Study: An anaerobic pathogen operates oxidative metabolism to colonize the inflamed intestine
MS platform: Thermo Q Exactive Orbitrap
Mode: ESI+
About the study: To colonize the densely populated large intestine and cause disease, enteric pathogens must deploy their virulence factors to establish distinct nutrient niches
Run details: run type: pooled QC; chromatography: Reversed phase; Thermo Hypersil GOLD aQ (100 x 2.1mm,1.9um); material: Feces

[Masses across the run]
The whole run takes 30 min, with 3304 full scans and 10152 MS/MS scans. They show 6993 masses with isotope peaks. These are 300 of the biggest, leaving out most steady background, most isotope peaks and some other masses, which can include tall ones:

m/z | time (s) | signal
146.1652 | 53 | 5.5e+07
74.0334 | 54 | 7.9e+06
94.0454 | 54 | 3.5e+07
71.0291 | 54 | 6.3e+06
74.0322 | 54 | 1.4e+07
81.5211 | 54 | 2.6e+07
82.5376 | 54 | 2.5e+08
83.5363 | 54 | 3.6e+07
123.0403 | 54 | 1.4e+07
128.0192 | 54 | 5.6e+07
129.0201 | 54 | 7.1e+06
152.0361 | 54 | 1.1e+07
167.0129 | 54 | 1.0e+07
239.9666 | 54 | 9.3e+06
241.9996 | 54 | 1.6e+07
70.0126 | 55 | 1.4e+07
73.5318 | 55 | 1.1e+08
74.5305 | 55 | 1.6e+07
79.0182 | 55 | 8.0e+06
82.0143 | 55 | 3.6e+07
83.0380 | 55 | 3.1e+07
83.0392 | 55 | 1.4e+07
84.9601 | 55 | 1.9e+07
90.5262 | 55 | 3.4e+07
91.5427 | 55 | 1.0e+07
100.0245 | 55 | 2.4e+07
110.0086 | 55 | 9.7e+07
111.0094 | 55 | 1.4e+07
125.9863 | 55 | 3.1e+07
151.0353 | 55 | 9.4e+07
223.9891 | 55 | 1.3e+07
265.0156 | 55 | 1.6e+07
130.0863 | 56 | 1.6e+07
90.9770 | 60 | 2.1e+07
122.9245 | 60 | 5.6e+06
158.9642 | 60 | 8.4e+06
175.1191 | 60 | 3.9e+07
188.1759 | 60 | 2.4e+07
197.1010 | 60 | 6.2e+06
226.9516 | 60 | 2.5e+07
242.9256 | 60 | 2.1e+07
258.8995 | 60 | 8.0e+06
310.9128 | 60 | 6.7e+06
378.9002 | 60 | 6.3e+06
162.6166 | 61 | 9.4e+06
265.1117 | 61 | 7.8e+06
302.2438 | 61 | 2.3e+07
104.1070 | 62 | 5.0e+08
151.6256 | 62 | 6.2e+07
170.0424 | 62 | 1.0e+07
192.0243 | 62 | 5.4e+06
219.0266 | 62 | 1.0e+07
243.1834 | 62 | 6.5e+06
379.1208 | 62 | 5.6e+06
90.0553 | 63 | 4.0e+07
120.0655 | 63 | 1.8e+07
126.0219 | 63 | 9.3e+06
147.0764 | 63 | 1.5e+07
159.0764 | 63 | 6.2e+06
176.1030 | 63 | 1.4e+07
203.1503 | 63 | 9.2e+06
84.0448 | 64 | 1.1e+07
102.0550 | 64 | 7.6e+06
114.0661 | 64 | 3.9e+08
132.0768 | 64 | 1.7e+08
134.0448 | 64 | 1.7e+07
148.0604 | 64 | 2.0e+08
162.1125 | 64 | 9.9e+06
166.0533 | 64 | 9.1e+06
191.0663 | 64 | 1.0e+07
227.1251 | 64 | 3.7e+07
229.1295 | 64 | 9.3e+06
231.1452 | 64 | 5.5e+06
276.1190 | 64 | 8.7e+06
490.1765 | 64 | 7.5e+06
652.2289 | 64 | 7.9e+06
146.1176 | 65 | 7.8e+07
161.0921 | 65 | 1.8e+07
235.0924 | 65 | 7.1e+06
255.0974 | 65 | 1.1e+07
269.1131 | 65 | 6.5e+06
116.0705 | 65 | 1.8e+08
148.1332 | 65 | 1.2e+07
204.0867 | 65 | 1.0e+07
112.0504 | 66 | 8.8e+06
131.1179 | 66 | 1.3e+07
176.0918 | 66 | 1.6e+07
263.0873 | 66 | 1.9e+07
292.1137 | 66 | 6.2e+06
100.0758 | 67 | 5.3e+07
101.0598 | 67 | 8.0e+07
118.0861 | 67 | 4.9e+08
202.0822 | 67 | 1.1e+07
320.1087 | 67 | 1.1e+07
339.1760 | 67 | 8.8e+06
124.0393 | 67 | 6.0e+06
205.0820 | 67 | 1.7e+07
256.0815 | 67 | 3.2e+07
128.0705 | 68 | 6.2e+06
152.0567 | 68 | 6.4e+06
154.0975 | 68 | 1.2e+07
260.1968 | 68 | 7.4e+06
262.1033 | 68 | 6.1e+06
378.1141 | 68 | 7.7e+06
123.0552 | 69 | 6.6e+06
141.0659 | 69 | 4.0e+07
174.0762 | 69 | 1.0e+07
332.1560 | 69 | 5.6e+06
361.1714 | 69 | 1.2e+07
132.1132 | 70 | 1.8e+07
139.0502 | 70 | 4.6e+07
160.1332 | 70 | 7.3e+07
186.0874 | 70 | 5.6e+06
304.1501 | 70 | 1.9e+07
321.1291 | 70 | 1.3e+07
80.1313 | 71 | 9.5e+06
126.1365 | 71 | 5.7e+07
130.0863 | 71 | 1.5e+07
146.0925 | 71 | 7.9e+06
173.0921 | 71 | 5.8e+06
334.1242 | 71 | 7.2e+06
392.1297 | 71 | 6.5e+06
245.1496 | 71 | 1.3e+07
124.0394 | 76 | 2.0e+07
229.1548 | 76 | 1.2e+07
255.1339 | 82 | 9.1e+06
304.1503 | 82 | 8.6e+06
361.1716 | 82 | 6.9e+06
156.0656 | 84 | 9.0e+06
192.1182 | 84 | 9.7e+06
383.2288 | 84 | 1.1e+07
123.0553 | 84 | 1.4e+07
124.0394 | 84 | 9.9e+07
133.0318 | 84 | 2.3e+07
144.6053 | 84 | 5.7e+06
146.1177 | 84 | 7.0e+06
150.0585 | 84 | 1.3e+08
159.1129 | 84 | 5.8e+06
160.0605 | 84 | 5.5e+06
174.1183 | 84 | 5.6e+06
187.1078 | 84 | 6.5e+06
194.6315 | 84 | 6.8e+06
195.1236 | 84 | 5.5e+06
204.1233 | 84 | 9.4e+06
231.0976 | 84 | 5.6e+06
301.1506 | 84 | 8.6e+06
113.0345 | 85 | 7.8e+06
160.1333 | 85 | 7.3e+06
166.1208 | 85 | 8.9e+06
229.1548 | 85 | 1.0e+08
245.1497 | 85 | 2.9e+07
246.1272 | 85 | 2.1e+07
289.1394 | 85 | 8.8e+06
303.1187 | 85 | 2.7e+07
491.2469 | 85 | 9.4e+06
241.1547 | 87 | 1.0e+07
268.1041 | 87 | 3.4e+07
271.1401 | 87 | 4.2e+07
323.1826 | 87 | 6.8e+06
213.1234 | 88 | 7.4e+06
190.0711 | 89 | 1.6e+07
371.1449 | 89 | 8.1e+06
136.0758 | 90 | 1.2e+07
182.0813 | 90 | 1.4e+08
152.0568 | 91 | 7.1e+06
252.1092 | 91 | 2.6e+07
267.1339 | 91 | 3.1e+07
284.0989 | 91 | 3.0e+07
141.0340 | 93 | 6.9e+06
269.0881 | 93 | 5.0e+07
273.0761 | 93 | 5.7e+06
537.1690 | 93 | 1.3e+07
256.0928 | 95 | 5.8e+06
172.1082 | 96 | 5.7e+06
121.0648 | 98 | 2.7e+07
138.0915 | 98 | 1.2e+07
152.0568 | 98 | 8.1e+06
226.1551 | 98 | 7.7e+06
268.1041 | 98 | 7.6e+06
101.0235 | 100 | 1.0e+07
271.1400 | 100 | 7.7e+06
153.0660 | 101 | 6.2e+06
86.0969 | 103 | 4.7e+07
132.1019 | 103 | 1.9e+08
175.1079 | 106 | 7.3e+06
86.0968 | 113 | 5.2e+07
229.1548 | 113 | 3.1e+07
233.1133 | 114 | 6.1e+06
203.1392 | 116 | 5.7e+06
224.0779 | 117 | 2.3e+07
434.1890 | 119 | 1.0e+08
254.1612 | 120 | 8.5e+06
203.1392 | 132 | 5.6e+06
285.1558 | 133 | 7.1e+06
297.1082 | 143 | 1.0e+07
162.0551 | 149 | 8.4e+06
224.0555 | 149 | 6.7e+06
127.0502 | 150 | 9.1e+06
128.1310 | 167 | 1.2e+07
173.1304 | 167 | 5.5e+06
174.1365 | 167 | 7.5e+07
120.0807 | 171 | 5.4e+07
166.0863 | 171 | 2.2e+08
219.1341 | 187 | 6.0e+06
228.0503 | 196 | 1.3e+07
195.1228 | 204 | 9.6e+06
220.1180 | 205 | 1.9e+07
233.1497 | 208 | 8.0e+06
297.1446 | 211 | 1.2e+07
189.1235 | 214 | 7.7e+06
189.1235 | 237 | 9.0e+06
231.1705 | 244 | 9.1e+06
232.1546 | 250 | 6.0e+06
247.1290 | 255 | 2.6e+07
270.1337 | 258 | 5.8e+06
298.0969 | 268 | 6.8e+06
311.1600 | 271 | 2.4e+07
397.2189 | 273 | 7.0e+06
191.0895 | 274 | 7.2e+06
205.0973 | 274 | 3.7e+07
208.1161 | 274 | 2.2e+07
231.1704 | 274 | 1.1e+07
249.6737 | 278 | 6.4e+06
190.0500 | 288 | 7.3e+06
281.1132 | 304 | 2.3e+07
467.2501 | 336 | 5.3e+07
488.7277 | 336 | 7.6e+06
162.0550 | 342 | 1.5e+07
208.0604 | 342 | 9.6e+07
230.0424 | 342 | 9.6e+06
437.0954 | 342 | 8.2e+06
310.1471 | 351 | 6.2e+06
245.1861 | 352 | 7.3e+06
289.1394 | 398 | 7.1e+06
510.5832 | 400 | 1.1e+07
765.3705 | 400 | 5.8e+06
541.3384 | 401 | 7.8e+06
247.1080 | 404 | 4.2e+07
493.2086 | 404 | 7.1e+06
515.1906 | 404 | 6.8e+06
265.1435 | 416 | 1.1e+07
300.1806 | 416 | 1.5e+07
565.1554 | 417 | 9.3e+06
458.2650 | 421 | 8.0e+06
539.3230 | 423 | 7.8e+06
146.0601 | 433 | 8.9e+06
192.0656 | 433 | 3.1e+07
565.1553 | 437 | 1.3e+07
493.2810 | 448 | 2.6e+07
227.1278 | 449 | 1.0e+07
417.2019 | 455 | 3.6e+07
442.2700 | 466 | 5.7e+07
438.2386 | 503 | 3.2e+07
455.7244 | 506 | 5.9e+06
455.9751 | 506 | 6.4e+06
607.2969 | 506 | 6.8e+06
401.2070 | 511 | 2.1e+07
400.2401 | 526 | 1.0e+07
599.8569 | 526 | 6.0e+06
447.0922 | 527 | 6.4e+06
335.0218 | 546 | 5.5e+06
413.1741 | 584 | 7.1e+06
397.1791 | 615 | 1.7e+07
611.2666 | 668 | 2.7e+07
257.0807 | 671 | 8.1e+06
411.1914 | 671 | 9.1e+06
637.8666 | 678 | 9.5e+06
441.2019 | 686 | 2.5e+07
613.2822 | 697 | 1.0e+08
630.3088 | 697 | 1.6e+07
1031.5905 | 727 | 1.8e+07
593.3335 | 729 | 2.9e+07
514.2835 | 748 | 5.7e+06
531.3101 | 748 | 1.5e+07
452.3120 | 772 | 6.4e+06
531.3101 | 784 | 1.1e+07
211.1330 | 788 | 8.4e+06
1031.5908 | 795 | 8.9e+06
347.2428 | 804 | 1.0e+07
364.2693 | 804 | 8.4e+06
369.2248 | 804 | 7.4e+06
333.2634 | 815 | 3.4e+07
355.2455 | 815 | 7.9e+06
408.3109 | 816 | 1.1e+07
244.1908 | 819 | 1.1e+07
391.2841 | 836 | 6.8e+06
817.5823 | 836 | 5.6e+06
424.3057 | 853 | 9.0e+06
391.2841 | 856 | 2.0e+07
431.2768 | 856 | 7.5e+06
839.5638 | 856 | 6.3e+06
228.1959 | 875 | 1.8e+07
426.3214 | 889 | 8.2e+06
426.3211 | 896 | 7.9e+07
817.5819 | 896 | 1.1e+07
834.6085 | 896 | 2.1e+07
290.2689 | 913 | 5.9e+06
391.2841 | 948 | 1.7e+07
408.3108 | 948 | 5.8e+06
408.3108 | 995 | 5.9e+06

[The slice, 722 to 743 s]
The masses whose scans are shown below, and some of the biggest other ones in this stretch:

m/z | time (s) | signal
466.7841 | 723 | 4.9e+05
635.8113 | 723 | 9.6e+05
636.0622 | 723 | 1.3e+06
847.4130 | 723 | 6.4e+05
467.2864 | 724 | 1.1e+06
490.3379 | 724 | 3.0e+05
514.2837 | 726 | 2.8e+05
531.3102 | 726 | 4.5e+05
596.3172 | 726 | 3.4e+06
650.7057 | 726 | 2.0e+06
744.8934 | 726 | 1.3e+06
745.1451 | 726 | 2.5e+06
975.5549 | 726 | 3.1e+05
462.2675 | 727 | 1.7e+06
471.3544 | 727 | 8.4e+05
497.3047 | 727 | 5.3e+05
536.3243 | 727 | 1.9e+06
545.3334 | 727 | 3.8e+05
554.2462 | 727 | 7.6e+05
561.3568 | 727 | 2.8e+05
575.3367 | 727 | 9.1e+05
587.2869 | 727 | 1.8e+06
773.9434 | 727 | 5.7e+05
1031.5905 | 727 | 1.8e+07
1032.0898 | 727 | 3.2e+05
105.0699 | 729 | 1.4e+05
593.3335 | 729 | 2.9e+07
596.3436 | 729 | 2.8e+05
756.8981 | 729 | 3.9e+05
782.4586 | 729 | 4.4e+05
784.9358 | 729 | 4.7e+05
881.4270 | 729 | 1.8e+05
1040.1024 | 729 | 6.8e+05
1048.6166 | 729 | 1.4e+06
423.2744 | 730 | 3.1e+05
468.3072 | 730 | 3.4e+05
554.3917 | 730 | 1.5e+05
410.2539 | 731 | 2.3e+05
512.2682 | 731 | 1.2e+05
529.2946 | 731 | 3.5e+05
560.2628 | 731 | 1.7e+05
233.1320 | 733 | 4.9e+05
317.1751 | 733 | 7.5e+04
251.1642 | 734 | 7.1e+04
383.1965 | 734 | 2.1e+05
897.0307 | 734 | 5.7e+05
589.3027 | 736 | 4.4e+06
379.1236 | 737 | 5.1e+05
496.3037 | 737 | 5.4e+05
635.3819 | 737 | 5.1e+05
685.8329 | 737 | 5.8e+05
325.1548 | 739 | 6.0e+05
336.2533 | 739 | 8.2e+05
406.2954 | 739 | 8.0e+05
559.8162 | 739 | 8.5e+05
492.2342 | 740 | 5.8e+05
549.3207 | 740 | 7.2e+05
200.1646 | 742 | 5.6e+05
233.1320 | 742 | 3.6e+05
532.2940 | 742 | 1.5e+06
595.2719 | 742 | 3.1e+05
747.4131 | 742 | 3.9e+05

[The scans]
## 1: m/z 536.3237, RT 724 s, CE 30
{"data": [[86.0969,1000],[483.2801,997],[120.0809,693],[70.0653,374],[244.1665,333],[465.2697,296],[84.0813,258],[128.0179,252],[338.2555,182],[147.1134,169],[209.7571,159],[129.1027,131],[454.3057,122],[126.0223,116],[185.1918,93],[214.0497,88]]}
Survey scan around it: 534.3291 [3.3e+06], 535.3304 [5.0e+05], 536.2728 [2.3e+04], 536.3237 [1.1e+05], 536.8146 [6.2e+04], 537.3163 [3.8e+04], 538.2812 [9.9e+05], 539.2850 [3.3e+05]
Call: Small ions: 147.1134 C6H15N2O2+, 129.1027 C6H13N2O+, 120.0809 C8H10N+, 86.0969 C5H12N+, 84.0813 C5H10N+, 70.0653 C4H8N+.

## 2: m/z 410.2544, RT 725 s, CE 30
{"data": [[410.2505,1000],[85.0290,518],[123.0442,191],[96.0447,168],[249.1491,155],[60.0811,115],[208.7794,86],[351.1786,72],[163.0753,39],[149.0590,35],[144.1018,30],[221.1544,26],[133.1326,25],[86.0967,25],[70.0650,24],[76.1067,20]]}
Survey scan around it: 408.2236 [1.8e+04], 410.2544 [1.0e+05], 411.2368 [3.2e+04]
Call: Fragments are those of a acylcarnitine. Mass fits CAR 15:4;O2, C22H35NO6, as [M+H]+.
Peak assignments: 60.0811 C3H10N+; 70.0650 C4H8N+; 85.0290 C4H5O2+; 86.0967 C5H12N+; 96.0447 C5H6NO+; 123.0442 C7H7O2+; 144.1018 C7H14NO2+; 149.0590 C9H9O2+; 163.0753 C10H11O2+; 221.1544 C14H21O2+; 249.1491 C15H21O3+; 410.2505 precursor

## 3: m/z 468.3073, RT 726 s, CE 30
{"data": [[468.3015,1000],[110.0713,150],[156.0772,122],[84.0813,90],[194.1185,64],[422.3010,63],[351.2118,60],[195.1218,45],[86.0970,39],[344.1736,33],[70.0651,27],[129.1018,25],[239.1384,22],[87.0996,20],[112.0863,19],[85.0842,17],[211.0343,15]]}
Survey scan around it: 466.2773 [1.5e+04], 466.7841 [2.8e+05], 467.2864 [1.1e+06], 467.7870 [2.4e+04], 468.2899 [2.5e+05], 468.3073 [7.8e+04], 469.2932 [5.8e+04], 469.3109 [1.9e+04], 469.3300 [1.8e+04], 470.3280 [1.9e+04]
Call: Neutral losses: CH2O2 to 422.3010. Ranked ion formulas (unconfirmed): C24H42N3O6+, score 0.82. The first would be C24H41N3O6 as [M+H]+. Under C24H42N3O6+: fragment formulas: 422.3010 C23H40N3O4+, 239.1384 C12H19N2O3+, 211.0343 C8H7N2O5+, 194.1185 C11H16NO2+, 156.0772 C6H10N3O2+, 129.1018 C6H13N2O+, 112.0863 C5H10N3+, 110.0713 C5H8N3+, 86.0970 C5H12N+, 84.0813 C5H10N+, 70.0651 C4H8N+. The spectrum may be mixed.

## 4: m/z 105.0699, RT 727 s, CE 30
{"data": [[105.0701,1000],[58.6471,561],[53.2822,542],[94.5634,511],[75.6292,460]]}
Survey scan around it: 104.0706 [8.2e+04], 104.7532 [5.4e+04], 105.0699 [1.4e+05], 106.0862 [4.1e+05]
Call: Best ion formula, uncertain: C8H9+. Possibly formed in the source. Some main peaks are unassigned, so the spectrum may be mixed.

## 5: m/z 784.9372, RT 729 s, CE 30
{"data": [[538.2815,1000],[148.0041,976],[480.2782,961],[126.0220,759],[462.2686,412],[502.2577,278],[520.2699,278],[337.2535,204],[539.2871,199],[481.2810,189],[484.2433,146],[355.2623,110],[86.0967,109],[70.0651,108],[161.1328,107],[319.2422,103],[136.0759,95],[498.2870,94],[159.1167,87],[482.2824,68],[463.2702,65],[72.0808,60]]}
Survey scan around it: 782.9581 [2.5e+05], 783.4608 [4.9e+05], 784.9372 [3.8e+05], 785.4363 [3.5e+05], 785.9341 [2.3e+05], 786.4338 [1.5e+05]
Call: Small ions: 161.1328 C12H17+, 159.1167 C12H15+, 136.0759 C8H10NO+, 86.0967 C5H12N+, 72.0808 C4H10N+, 70.0651 C4H8N+.

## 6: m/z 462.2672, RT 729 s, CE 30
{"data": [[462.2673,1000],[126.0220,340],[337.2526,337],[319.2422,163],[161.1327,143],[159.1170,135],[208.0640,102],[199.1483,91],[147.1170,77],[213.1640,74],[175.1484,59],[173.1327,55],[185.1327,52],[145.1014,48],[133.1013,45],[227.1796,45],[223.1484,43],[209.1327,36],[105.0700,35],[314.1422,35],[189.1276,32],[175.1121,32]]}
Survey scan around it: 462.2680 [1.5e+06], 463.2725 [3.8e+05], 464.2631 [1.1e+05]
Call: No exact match. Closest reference: taurohyocholic acid, CC(CCC(=O)NCCS(=O)(=O)O)C1CCC2C3C(O)C(O)C4CC(O)CCC4(C)C3CCC12C ([M+H-2H2O]+ 480.2778), shifted by -18.0106 (-H2O). 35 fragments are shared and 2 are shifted. That gives C26H40NO4S+. The scaffold is a hypothesis.
Peak assignments: 105.0700 C8H9+; 126.0220 C2H8NO3S+; 133.1013 C10H13+; 145.1014 C11H13+; 147.1170 C11H15+; 159.1170 C12H15+; 161.1327 C12H17+; 173.1327 C13H17+; 175.1121 C12H15O+; 175.1484 C13H19+; 185.1327 C14H17+; 189.1276 C13H17O+; 199.1483 C15H19+; 208.0640 C7H14NO4S+; 209.1327 C16H17+; 213.1640 C16H21+; 223.1484 C17H19+; 227.1796 C17H23+; 319.2422 C24H31+; 337.2526 C24H33O+; 462.2673 precursor

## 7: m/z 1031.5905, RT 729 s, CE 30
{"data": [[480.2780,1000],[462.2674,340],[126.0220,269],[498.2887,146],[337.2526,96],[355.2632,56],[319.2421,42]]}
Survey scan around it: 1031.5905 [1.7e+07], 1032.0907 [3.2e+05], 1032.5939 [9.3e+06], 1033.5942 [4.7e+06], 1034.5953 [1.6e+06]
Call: The ion is C52H91N2O14S2+.
Peak assignments: 126.0220 C2H8NO3S+; 355.2632 C24H35O2+; 462.2674 C26H40NO4S+; 480.2780 C26H42NO5S+; 498.2887 C26H44NO6S+

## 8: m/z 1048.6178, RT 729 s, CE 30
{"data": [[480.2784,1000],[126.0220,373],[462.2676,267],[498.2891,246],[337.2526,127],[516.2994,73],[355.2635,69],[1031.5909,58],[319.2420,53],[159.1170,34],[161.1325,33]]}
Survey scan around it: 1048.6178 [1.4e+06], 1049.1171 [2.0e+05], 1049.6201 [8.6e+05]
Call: The ion is C52H94N3O14S2+. This ion alone may not settle the call.
Peak assignments: 126.0220 C2H8NO3S+; 355.2635 C24H35O2+; 480.2784 C26H42NO5S+; 498.2891 C26H44NO6S+; 516.2994 C26H46NO7S+; 1031.5909 C52H91N2O14S2+

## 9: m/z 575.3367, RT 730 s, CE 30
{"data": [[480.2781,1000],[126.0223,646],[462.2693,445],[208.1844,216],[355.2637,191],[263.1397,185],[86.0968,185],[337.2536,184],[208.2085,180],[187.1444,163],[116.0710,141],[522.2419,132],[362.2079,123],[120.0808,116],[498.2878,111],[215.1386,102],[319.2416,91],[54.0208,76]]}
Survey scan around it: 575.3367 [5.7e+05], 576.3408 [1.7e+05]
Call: Ion C28H51N2O8S+, likely [M+NH4]+ of C28H47NO8S; structure open.
Peak assignments: 86.0968 C5H12N+; 116.0710 C5H10NO2+; 120.0808 C8H10N+; 126.0223 C2H8NO3S+; 187.1444 C9H19N2O2+; 215.1386 C10H19N2O3+; 263.1397 C14H19N2O3+; 319.2416 C16H35N2O2S+; 480.2781 C26H42NO5S+; 498.2878 C26H44NO6S+

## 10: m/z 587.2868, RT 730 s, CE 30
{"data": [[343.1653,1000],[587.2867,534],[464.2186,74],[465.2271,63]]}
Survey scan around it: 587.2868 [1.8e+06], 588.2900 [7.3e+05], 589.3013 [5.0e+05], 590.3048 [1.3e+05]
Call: Ion C33H39N4O6+, likely [M+H]+ of C33H38N4O6; structure open.
Peak assignments: 343.1653 C19H23N2O4+; 464.2186 C26H30N3O5+; 465.2271 C28H33O6+; 587.2867 precursor
Ranked candidates for C33H38N4O6 [M+H]+: C=CC1=C(C)C(Cc2[nH]c(C=C3N=C(CC4NC(=O)C(C)=C4C=C)C(C)=C3CCC(=O)O)c(CCC(=O)O)c2C)NC1=O (in silico) 13%; not listed 87%

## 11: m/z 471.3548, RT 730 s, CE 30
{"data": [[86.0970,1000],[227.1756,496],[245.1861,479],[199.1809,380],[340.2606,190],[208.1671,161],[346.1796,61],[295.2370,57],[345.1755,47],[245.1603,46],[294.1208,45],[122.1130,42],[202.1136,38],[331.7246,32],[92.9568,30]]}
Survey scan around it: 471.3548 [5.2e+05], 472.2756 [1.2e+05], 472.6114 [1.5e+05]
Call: Ion C24H47N4O5+, likely [M+H]+ of C24H46N4O5; structure open.
Peak assignments: 86.0970 C5H12N+; 199.1809 C11H23N2O+; 227.1756 C12H23N2O2+; 245.1603 C10H21N4O3+; 245.1861 C12H25N2O3+; 340.2606 C18H34N3O3+

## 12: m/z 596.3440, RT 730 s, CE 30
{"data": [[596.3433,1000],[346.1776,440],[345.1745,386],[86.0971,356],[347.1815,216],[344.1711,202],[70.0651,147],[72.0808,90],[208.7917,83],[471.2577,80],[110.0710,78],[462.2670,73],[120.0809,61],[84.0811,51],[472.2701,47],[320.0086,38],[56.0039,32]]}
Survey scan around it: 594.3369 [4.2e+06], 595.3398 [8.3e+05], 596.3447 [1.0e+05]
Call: Small ions: 120.0809 C8H10N+, 110.0710 C5H8N3+, 84.0811 C5H10N+, 72.0808 C4H10N+, 70.0651 C4H8N+.

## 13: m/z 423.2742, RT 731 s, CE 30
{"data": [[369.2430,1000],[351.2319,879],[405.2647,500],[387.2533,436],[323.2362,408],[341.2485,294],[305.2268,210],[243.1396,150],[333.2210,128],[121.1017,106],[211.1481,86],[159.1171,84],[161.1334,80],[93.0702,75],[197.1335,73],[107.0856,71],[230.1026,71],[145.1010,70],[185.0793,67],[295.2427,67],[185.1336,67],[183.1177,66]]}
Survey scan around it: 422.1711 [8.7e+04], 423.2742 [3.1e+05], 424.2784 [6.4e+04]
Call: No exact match. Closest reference: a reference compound, CCC(CO)OC(=O)CCC(C)C1CCC2C3C(=O)CC4CC(O)CCC4(C)C3CC(=O)C12C ([M+H]+ 477.3211), shifted by -54.0470 (-C4H6). (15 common, 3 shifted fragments) Likely C24H38O6, observed as [M+H]+. The link is tentative.
Peak assignments: 93.0702 C7H9+; 107.0856 C8H11+; 145.1010 C11H13+; 159.1171 C12H15+; 183.1177 C14H15+; 185.1336 C14H17+; 197.1335 C15H17+; 211.1481 C16H19+; 305.2268 C23H29+; 323.2362 C23H31O+; 333.2210 C24H29O+; 341.2485 C23H33O2+; 351.2319 C24H31O2+; 369.2430 C24H33O3+; 387.2533 C24H35O4+; 405.2647 C24H37O5+

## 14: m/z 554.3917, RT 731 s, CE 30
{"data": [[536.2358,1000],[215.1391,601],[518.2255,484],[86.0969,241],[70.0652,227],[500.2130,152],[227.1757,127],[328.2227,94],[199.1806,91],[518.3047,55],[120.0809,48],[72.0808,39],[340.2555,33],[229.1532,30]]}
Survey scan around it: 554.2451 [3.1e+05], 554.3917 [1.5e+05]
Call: Small ions: 86.0969 C5H12N+, 70.0652 C4H8N+. The spectrum may be mixed.

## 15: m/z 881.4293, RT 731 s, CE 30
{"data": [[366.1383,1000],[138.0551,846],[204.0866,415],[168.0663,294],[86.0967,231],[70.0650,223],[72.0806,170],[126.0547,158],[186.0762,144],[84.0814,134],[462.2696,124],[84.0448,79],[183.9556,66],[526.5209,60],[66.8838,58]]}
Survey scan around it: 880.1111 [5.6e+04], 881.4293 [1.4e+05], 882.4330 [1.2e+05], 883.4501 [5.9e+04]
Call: Small ions: 138.0551 C7H8NO2+, 126.0547 C6H8NO2+, 86.0967 C5H12N+, 84.0814 C5H10N+, 84.0448 C4H6NO+, 72.0806 C4H10N+, 70.0650 C4H8N+.

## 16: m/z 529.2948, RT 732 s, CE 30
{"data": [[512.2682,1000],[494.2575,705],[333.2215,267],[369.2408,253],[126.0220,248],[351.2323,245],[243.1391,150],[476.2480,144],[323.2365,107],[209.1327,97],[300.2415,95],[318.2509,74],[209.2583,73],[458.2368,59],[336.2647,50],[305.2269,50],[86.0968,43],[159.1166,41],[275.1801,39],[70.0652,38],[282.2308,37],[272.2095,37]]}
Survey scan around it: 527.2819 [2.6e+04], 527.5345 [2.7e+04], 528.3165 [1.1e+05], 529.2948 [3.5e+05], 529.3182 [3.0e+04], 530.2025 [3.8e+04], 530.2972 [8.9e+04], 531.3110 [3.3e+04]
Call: Ion C26H45N2O7S+, likely [M+NH4]+ of C26H41NO7S; structure open.
Peak assignments: 86.0968 C5H12N+; 126.0220 C2H8NO3S+; 159.1166 C12H15+; 243.1391 C16H19O2+; 458.2368 C26H36NO4S+; 476.2480 C26H38NO5S+; 494.2575 C26H40NO6S+; 512.2682 C26H42NO7S+

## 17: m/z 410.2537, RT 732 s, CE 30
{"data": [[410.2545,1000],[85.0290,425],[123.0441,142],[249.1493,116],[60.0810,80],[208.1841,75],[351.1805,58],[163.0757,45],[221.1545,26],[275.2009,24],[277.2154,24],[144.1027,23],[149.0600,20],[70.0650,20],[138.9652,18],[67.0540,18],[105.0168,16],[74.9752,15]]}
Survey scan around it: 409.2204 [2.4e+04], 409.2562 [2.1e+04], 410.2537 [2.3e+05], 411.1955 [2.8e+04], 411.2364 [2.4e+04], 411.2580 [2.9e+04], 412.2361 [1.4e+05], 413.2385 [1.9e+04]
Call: Fragments are those of a acylcarnitine. Mass fits CAR 15:4;O2, C22H35NO6, as [M+H]+.
Peak assignments: 60.0810 C3H10N+; 67.0540 C5H7+; 70.0650 C4H8N+; 85.0290 C4H5O2+; 123.0441 C7H7O2+; 144.1027 C7H14NO2+; 149.0600 C9H9O2+; 163.0757 C10H11O2+; 221.1545 C14H21O2+; 249.1493 C15H21O3+; 275.2009 C18H27O2+; 351.1805 C19H27O6+; 410.2545 precursor

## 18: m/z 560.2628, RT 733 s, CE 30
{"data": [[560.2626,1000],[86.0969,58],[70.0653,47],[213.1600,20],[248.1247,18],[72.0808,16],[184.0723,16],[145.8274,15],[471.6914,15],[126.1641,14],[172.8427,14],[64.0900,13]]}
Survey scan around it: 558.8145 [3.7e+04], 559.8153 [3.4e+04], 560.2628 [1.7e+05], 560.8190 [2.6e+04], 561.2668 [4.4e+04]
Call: Small ions: 86.0969 C5H12N+, 72.0808 C4H10N+, 70.0653 C4H8N+.

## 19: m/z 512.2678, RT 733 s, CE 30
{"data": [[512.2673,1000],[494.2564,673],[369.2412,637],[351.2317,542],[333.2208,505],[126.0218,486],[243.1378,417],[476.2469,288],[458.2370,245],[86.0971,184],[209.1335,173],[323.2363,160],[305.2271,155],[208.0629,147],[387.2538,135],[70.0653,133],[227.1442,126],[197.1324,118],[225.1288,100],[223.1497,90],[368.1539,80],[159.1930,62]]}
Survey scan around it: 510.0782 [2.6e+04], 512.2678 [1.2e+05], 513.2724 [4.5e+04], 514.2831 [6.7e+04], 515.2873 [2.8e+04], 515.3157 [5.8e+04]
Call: Appears at about the same time as scan 16, and together they fit one molecule, C26H41NO7S, as [M+NH4]+ there and [M+H]+ here. So this ion is probably C26H42NO7S+.
Peak assignments: 70.0653 C4H8N+; 86.0971 C5H12N+; 126.0218 C2H8NO3S+; 197.1324 C15H17+; 209.1335 C16H17+; 227.1442 C16H19O+; 243.1378 C16H19O2+; 305.2271 C23H29+; 323.2363 C23H31O+; 333.2208 C24H29O+; 351.2317 C24H31O2+; 368.1539 C18H26NO5S+; 387.2538 C24H35O4+; 458.2370 C26H36NO4S+; 476.2469 C26H38NO5S+; 494.2564 C26H40NO6S+; 512.2673 precursor

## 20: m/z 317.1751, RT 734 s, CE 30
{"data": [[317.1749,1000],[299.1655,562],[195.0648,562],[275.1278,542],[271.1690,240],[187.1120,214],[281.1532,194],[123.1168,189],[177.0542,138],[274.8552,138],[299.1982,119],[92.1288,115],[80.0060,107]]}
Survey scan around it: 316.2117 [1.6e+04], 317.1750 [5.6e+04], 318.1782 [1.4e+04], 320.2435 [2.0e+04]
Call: The ion is C19H25O4+.
Peak assignments: 123.1168 C9H15+; 177.0542 C10H9O3+; 187.1120 C13H15O+; 195.0648 C10H11O4+; 271.1690 C18H23O2+; 275.1278 C16H19O4+; 281.1532 C19H21O2+; 317.1749 precursor

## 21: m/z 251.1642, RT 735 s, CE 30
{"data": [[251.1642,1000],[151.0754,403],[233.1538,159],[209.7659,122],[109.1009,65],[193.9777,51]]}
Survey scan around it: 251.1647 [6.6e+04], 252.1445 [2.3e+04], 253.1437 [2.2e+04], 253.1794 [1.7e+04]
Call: The ion is C15H23O3+.
Peak assignments: 109.1009 C8H13+; 151.0754 C9H11O2+; 233.1538 C15H21O2+; 251.1642 precursor
Ranked candidates for C15H22O3 [M+H]+: Heliannuol D, Cc1cc2c(cc1O)C(C)CCC(C(C)(C)O)O2 26%; Heliannuol A, Cc1cc2c(cc1O)C(C)CCC(O)C(C)(C)O2 11%; C=C(C)C(O)CCC(C)c1cc(O)c(C)cc1O 8%; not listed 55%

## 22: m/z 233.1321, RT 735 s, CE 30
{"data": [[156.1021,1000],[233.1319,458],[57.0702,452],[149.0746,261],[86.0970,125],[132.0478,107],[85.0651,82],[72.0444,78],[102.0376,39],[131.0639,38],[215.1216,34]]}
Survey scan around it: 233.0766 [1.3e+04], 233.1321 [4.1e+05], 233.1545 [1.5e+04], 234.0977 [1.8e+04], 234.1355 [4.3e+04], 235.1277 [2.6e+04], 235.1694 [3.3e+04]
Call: Ion C10H21N2O2S+, likely [M+H]+ of C10H20N2O2S; structure open.
Peak assignments: 57.0702 C4H9+; 72.0444 C3H6NO+; 85.0651 C5H9O+; 86.0970 C5H12N+; 132.0478 C5H10NOS+; 149.0746 C5H13N2OS+; 156.1021 C8H14NO2+; 233.1319 precursor
Ranked candidates for C10H20N2O2S [M+H]+: CCC(C)C(=O)NCCC(=O)NCCS (in silico) 15%; not listed 85%

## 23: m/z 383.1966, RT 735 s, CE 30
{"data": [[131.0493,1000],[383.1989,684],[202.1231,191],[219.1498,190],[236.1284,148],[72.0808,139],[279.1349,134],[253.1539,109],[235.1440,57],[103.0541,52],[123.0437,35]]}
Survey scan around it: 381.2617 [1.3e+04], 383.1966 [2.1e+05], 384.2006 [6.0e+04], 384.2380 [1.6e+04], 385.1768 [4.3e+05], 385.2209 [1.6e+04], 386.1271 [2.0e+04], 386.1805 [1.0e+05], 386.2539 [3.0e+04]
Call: Ion C22H27N2O4+, likely [M+H]+ of C22H26N2O4; structure open.
Peak assignments: 72.0808 C4H10N+; 103.0541 C8H7+; 131.0493 C9H7O+; 202.1231 C13H16NO+; 219.1498 C13H19N2O+; 235.1440 C13H19N2O2+; 236.1284 C13H18NO3+; 279.1349 C14H19N2O4+; 383.1989 precursor
Ranked candidates for C22H26N2O4 [M+H]+: O=C(C=Cc1ccccc1)NCCCCNC(=O)CCc1ccc(O)c(O)c1 (in silico) 19%; not listed 81%

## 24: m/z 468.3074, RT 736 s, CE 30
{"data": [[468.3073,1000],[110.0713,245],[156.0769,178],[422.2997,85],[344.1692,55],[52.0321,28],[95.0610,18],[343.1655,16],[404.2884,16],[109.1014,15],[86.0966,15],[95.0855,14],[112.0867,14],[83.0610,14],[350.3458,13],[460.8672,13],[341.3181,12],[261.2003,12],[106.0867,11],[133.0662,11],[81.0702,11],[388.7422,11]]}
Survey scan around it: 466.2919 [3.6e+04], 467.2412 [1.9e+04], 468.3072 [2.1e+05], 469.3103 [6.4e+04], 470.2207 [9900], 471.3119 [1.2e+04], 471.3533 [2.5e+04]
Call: Ion C24H42N3O6+, likely [M+H]+ of C24H41N3O6; structure open. Likely class: Carboxylic acids and derivatives.
Peak assignments: 81.0702 C6H9+; 83.0610 C4H7N2+; 86.0966 C5H12N+; 95.0610 C5H7N2+; 95.0855 C7H11+; 106.0867 C4H12NO2+; 109.1014 C8H13+; 110.0713 C5H8N3+; 112.0867 C5H10N3+; 156.0769 C6H10N3O2+; 468.3073 precursor

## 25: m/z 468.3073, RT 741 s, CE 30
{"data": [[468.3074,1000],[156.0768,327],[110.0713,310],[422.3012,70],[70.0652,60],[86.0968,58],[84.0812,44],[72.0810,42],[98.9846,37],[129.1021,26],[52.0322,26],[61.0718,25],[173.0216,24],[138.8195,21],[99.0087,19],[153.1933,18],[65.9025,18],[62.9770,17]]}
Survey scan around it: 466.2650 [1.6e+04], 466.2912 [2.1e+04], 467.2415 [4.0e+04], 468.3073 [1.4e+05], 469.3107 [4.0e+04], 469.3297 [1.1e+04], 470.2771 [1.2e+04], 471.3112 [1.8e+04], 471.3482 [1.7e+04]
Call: C24H42N3O6+ fits the precursor's mass; [M+H]+ of C24H41N3O6. Structure not assigned.
Peak assignments: 70.0652 C4H8N+; 72.0810 C4H10N+; 84.0812 C5H10N+; 86.0968 C5H12N+; 99.0087 C4H3O3+; 110.0713 C5H8N3+; 129.1021 C6H13N2O+; 156.0768 C6H10N3O2+; 422.3012 C23H40N3O4+; 468.3074 precursor

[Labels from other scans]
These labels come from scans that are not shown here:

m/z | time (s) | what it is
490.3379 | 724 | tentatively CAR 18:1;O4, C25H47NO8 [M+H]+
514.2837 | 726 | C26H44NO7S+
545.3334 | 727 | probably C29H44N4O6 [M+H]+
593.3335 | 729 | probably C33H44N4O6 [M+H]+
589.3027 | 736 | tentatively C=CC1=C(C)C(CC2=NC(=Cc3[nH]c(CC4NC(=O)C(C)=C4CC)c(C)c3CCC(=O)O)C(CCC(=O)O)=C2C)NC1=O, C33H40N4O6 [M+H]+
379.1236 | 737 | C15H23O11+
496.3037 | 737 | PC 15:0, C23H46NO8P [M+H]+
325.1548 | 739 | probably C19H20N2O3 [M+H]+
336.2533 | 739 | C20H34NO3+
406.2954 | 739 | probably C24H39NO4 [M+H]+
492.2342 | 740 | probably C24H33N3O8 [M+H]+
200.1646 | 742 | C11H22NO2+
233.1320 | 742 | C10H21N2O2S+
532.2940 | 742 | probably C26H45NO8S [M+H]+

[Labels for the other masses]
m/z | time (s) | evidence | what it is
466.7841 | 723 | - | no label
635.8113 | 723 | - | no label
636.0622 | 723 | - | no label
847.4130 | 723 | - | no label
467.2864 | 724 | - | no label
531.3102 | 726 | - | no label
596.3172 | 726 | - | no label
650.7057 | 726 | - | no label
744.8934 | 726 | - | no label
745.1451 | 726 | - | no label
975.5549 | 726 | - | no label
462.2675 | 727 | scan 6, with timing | C26H40NO4S+, probably an in-source fragment of the molecule that gives 1031.5905 (C52H91N2O14S2+)
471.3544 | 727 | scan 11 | probably C24H46N4O5 [M+H]+
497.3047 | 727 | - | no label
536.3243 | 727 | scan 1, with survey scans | probably an isotope peak of 533.3257
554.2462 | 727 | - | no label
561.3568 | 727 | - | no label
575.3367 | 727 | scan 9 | probably C28H47NO8S [M+NH4]+
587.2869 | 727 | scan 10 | probably C33H38N4O6 [M+H]+
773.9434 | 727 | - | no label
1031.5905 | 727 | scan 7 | C52H91N2O14S2+
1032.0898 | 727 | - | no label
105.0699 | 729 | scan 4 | tentatively C8H9+ (the spectrum may be mixed)
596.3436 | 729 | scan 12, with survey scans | probably an isotope peak of 593.3335
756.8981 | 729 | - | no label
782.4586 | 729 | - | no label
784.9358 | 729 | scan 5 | no label
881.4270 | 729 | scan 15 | no label
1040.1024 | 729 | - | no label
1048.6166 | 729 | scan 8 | probably C52H94N3O14S2+
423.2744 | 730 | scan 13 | probably C24H38O6 [M+H]+
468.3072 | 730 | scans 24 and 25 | probably C24H41N3O6 [M+H]+
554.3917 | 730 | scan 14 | no label
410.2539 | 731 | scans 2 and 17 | CAR 15:4;O2, C22H35NO6 [M+H]+
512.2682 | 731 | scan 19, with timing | probably [M+H]+ of the molecule that gives 529.2946 (C26H41NO7S)
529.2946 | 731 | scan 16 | probably C26H41NO7S [M+NH4]+
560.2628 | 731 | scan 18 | no label
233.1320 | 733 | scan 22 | probably C10H20N2O2S [M+H]+
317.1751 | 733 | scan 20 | C19H25O4+
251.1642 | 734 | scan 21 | C15H23O3+
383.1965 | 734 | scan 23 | probably C22H26N2O4 [M+H]+
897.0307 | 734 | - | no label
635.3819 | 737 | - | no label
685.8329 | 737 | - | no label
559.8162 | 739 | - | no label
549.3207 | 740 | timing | probably [M+NH4]+ of the molecule that gives 532.2940 (C26H45NO8S)
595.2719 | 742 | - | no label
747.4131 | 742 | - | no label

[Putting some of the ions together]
- At 731 s, 2 masses probably come from one molecule, C26H41NO7S: 529.2946 [M+NH4]+ and 512.2682 [M+H]+.
- At 742 s, 2 masses probably come from one molecule, C26H45NO8S: 532.2940 [M+H]+ and 549.3207 [M+NH4]+.